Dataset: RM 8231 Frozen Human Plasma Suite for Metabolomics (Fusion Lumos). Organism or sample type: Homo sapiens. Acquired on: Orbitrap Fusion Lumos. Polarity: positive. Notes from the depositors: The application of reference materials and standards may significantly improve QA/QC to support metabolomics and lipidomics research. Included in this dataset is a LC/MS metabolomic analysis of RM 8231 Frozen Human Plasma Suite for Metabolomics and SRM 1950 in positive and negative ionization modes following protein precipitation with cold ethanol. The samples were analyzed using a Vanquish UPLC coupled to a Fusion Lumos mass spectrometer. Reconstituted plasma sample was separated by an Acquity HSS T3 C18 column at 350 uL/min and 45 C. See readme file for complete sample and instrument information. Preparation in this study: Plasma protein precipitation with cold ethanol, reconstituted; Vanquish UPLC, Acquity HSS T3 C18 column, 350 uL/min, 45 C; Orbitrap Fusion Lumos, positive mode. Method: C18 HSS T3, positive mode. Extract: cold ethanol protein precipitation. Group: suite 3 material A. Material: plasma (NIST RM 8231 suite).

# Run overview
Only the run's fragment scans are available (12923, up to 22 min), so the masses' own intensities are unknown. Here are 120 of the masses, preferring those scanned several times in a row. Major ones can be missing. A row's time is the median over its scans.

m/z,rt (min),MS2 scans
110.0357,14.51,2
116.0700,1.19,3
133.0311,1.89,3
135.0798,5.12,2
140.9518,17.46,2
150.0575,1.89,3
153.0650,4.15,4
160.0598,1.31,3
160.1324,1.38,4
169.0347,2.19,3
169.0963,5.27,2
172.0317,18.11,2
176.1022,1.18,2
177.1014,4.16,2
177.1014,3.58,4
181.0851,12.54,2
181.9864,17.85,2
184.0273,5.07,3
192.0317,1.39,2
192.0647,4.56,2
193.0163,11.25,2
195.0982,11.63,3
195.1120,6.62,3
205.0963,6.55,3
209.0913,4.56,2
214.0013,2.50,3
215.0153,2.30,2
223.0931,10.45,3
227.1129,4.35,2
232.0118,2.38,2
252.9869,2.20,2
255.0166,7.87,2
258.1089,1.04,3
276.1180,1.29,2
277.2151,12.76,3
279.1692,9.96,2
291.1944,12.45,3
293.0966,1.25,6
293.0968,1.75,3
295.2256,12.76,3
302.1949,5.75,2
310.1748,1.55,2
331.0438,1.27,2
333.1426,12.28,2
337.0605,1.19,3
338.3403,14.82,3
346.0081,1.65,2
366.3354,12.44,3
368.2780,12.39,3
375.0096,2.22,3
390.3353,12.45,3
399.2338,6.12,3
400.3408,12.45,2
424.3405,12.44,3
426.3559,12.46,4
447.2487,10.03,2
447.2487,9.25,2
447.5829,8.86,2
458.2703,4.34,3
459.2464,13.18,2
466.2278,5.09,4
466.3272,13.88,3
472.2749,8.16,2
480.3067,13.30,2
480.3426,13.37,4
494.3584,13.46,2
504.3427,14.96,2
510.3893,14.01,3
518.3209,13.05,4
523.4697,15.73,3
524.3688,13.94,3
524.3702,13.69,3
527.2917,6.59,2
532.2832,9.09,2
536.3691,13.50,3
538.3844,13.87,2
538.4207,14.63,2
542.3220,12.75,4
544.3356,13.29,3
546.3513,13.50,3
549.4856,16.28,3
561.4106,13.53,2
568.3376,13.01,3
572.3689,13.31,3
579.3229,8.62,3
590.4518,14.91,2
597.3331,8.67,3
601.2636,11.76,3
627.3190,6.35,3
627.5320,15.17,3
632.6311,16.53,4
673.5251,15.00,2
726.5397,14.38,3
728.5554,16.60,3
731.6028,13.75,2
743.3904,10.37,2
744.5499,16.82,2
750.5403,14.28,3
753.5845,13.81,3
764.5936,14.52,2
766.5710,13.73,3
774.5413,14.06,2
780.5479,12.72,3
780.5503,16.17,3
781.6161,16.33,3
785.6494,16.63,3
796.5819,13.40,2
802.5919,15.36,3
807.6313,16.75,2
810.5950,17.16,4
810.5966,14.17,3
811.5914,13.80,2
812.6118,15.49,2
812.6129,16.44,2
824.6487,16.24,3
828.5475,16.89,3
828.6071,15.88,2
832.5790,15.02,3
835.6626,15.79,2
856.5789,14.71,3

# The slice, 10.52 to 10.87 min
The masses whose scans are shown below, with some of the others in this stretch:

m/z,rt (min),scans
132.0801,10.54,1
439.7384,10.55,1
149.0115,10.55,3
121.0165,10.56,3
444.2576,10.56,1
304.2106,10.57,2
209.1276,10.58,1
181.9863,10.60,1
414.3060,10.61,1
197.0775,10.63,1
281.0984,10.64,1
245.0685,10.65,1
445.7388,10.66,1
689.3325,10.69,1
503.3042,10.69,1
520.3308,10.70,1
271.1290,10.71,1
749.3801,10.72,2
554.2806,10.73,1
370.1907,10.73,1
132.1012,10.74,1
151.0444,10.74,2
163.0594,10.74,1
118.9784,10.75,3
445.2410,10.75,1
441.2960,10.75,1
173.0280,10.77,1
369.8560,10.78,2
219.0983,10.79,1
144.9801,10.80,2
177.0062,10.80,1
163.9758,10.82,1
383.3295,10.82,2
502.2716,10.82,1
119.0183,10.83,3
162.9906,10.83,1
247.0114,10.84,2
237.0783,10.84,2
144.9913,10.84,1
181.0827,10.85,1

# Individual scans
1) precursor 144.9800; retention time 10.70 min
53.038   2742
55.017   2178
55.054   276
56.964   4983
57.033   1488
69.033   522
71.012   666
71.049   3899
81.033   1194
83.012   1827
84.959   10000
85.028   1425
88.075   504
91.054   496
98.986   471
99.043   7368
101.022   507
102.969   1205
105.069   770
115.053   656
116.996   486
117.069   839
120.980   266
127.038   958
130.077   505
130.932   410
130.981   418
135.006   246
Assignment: Losses from the precursor: C2H2O to 102.969, C2H4O2 to 84.959. No confident formula. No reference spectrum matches.

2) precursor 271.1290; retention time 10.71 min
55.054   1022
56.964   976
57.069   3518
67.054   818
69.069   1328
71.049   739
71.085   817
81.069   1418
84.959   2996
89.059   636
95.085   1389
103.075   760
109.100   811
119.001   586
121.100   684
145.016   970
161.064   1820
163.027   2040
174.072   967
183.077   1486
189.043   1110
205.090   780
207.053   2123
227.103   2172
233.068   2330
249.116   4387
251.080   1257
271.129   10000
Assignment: By mass alone: 121.100 C9H13+, 109.100 C8H13+, 95.085 C7H11+, 89.059 C4H9O2+, 81.069 C6H9+, 71.085 C5H11+, 71.049 C4H7O+, 69.069 C5H9+, 67.054 C5H7+, 57.069 C4H9+, 55.054 C4H7+. No confident formula. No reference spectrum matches.

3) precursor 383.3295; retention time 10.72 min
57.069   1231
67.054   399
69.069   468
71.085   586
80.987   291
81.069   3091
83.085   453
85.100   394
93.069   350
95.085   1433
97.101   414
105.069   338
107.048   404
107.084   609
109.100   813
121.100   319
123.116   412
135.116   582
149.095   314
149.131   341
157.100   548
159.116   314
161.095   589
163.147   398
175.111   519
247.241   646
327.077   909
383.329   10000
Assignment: [M+H]+ of C27H42O; a weak lead is 3,5-cholestadien-7-one, CC(C)CCCC(C)C1CCC2C3C(=O)C=C4C=CCCC4(C)C3CCC12C or something close to it.
Fragment ions: 57.069 C4H9+; 67.054 C5H7+; 69.069 C5H9+; 71.085 C5H11+; 81.069 C6H9+; 83.085 C6H11+; 85.100 C6H13+; 93.069 C7H9+; 95.085 C7H11+; 97.101 C7H13+; 105.069 C8H9+; 107.048 C7H7O+; 107.084 C8H11+; 109.100 C8H13+; 121.100 C9H13+; 123.116 C9H15+; 135.116 C10H15+; 149.095 C10H13O+; 149.131 C11H17+; 157.100 C12H13+; 159.116 C12H15+; 161.095 C11H13O+; 163.147 C12H19+; 175.111 C12H15O+; 247.241 C18H31+; 383.329 C27H43O+ (precursor)
Possible structures for C27H42O [M+H]+ (probability): 3,5-cholestadien-7-one, CC(C)CCCC(C)C1CCC2C3C(=O)C=C4C=CCCC4(C)C3CCC12C (41%); CC(C)CCCC(C)C1CCC2C3=CC=C4CC(=O)CCC4(C)C3CCC21C (20%); CC(C)CCCC(C)C1CCC2C3=CC(=O)C4CC=CCC4(C)C3CCC21C (6%); not listed (33%)

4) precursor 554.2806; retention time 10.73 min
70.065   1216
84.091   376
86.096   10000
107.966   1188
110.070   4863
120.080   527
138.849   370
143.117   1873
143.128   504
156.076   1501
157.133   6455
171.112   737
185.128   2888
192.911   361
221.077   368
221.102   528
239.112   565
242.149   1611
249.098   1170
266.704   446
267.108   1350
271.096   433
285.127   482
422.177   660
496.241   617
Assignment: By mass alone: 171.112 C8H15N2O2+, 157.133 C8H17N2O+, 156.076 C6H10N3O2+, 143.128 C6H15N4+, 143.117 C7H15N2O+, 120.080 C8H10N+, 110.070 C5H8N3+, 86.096 C5H12N+, 70.065 C4H8N+. No confident formula. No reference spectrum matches.

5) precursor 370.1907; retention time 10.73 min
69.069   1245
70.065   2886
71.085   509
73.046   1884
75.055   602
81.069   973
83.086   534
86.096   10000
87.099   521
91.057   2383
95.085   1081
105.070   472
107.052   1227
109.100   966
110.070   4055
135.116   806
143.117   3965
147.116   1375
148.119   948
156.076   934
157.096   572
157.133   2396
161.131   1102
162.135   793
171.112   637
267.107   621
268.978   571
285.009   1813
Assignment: By mass alone: 161.131 C12H17+, 157.133 C8H17N2O+, 157.096 C7H13N2O2+, 156.076 C6H10N3O2+, 147.116 C11H15+, 143.117 C7H15N2O+, 135.116 C10H15+, 110.070 C5H8N3+, 109.100 C8H13+, 95.085 C7H11+, 86.096 C5H12N+, 81.069 C6H9+, 75.055 C2H7N2O+, 71.085 C5H11+, 70.065 C4H8N+, 69.069 C5H9+. No confident formula. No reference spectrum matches.

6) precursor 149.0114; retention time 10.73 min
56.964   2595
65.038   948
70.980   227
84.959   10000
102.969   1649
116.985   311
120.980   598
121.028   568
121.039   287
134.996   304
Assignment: Likely calcium adduct ion: CaC3H9O4+. A better scan would help confirm this.

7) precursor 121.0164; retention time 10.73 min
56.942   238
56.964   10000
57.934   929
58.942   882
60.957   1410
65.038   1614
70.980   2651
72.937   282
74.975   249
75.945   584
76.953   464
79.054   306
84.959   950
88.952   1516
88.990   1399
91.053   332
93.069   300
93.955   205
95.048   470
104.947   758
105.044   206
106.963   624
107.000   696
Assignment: Likely inorganic or metal-containing ion.

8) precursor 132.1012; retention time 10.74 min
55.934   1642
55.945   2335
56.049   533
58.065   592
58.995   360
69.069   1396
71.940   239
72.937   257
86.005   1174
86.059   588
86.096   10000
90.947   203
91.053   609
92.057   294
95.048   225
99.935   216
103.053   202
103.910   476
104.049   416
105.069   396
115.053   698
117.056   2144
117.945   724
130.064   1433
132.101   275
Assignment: [M+H]+ of C6H13NO2; a weak lead is Isoleucine, CCC(C)C(N)C(=O)O or something close to it. Class: Carboxylic acids and derivatives.
Fragment ions: 56.049 C3H6N+ loss of C3H8O2; 58.065 C3H8N+ loss of C3H6O2; 69.069 C5H9+ loss of CH5NO2; 86.059 C4H8NO+ loss of C2H6O; 86.096 C5H12N+ loss of CH2O2; 132.101 C6H14NO2+ (precursor)

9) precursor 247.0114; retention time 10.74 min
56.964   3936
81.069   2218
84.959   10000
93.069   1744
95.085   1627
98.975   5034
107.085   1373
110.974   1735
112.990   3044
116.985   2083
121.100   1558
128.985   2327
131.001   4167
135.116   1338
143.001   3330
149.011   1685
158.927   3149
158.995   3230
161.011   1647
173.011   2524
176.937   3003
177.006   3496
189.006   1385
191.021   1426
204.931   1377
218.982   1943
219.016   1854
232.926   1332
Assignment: Likely calcium adduct ion: CaC7H11O7+.

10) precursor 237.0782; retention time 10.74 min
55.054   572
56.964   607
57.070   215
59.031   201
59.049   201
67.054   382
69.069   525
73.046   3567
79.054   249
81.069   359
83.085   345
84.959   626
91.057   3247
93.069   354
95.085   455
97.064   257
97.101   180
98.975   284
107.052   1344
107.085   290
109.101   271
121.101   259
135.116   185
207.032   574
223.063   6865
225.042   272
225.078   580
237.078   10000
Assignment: Likely siloxane background ion.

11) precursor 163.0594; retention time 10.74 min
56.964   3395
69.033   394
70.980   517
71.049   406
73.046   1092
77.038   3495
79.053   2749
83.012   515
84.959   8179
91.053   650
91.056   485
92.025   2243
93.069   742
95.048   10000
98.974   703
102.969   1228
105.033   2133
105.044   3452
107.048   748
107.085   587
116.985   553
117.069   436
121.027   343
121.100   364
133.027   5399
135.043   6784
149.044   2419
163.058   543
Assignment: Tentative composition C6H11O5+.

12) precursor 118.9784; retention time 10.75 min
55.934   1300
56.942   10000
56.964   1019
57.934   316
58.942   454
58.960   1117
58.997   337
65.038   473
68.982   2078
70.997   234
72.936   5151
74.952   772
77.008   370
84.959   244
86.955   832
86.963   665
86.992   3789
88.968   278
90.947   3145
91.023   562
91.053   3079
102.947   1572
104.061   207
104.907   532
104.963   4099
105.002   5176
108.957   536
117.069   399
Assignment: Likely iron adduct ion: FeC2H7O2+.

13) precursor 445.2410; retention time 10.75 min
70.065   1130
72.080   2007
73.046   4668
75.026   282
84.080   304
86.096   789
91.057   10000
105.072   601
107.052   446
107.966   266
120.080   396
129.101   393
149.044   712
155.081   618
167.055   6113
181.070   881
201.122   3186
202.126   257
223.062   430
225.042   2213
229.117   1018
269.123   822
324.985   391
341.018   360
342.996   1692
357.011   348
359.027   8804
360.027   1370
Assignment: Likely siloxane background ion.

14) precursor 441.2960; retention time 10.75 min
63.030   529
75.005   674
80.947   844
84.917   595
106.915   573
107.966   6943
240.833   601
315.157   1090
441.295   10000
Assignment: Tentative composition C26H42NaO4+.

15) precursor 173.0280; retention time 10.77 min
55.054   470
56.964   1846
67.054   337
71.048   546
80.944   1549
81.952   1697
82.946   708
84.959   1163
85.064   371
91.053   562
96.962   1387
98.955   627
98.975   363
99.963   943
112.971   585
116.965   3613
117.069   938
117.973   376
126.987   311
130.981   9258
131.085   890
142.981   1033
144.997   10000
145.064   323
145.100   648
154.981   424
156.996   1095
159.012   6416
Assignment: Likely inorganic or metal-containing ion. A better scan would help confirm this.

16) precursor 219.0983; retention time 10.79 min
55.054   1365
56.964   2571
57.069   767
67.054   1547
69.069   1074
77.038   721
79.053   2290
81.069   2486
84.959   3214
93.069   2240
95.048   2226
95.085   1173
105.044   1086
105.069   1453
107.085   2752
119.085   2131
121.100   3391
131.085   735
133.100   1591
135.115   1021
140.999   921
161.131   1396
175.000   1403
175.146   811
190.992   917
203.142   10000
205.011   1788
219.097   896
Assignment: Tentative composition C11H16NaO3+.
Fragment ions: 55.054 C4H7+; 57.069 C4H9+; 67.054 C5H7+; 69.069 C5H9+; 77.038 C6H5+; 79.053 C6H7+; 81.069 C6H9+; 93.069 C7H9+; 95.048 C6H7O+; 95.085 C7H11+; 105.069 C8H9+; 107.085 C8H11+; 119.085 C9H11+; 121.100 C9H13+ loss of C2H3NaO3; 131.085 C10H11+; 133.100 C10H13+ loss of CH3NaO3; 135.115 C10H15+ loss of CHNaO3; 219.097 C11H16NaO3+ (precursor)

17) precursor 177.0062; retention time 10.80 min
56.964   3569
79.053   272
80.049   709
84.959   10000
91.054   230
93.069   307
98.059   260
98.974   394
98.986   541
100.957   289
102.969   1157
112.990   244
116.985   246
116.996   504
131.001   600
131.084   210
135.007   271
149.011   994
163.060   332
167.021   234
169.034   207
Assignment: Likely calcium adduct ion: CaC4H9O5+.

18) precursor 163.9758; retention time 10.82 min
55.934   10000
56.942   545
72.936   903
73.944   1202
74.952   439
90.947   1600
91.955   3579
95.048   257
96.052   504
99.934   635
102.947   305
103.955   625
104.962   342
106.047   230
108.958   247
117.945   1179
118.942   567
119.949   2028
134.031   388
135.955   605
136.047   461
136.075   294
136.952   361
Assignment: Likely inorganic or metal-containing ion.

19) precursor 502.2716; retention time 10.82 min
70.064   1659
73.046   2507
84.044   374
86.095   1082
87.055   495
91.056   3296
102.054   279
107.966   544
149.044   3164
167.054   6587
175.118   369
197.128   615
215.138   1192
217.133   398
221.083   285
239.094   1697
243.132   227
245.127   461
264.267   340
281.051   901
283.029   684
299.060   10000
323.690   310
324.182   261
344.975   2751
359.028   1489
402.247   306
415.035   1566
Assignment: Likely siloxane background ion.

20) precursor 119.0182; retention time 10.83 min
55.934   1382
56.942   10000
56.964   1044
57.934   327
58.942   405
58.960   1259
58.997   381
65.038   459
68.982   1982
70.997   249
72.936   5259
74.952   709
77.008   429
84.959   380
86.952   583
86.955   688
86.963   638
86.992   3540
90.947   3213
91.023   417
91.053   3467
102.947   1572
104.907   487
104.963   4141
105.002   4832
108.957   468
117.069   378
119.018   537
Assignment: Likely inorganic or metal-containing ion.

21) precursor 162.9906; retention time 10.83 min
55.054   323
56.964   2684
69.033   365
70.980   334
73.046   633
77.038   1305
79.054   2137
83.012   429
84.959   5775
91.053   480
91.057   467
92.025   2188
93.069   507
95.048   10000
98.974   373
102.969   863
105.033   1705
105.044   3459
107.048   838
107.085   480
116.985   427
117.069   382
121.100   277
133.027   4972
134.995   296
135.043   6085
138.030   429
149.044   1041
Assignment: Likely calcium adduct ion: CaC3H7O5+.

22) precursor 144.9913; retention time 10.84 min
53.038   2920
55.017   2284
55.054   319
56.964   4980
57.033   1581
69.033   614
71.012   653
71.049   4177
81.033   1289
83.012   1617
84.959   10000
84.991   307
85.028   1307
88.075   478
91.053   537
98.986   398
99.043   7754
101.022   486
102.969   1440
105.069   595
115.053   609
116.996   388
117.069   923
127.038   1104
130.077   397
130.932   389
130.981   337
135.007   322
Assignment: By mass alone: 83.012 C4H3O2+, 71.012 C3H3O2+. No confident formula. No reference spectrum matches.

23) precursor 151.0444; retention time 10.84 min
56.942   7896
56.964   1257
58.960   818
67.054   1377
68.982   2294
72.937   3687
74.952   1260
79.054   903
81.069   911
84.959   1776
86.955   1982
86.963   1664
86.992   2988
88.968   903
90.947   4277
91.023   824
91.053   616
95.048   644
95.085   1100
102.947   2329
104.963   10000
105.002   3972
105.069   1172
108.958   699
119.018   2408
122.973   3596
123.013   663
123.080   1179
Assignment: Losses from the precursor: CH4O to 119.018, C2H6O to 105.002. By mass alone: 105.069 C8H9+, 91.053 C7H7+, 79.054 C6H7+. No confident formula. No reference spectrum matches.

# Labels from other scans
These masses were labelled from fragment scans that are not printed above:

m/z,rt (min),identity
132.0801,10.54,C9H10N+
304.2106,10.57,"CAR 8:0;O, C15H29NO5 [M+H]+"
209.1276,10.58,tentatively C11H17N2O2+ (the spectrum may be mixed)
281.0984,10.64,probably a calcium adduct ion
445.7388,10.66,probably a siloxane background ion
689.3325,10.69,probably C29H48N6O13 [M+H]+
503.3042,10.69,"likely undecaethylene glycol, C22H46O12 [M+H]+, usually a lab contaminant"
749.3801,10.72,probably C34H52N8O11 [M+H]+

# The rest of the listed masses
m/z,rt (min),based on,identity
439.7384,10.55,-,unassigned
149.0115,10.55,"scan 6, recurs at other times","probably a calcium adduct ion (perhaps background, or a peak's tail)"
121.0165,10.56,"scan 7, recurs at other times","probably an inorganic or metal-containing ion (perhaps background, or a peak's tail)"
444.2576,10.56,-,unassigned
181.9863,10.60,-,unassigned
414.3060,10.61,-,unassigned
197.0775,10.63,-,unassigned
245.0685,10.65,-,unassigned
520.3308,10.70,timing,"probably [M+NH4]+ of the molecule that gives 503.3042 (likely undecaethylene glycol), usually a lab contaminant"
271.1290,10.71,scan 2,unassigned
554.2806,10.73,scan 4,unassigned
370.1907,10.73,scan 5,unassigned
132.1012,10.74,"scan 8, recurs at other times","tentatively Isoleucine or an isomer, C6H13NO2 [M+H]+ (perhaps background, or a peak's tail)"
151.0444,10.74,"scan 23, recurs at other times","unassigned (perhaps background, or a peak's tail)"
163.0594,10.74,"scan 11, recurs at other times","tentatively C6H11O5+ (perhaps background, or a peak's tail)"
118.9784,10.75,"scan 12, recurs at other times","probably an iron adduct ion (perhaps background, or a peak's tail)"
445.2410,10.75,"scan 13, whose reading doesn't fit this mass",unassigned
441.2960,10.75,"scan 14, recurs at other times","tentatively C26H42NaO4+ (perhaps background, or a peak's tail)"
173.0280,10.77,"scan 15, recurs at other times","probably an inorganic or metal-containing ion (perhaps background, or a peak's tail)"
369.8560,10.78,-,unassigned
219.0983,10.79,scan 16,tentatively C11H16NaO3+
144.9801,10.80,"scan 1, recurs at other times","unassigned (perhaps background, or a peak's tail)"
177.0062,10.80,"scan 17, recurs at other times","probably a calcium adduct ion (perhaps background, or a peak's tail)"
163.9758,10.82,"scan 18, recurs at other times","probably an inorganic or metal-containing ion (perhaps background, or a peak's tail)"
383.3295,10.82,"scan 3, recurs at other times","tentatively 3,5-cholestadien-7-one or an isomer, C27H42O [M+H]+ (perhaps background, or a peak's tail)"
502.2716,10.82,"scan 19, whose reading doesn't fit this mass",unassigned
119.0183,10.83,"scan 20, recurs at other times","probably an inorganic or metal-containing ion (perhaps background, or a peak's tail)"
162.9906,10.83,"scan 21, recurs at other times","probably a calcium adduct ion (perhaps background, or a peak's tail)"
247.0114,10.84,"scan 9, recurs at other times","probably a calcium adduct ion (perhaps background, or a peak's tail)"
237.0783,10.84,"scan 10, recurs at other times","probably a siloxane background ion (perhaps background, or a peak's tail)"
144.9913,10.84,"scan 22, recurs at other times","unassigned (perhaps background, or a peak's tail)"
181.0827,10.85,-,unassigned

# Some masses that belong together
- At 10.69 min, 2 masses probably come from one molecule, likely undecaethylene glycol (C22H46O12), usually a lab contaminant: 503.3042 [M+H]+ and 520.3308 [M+NH4]+.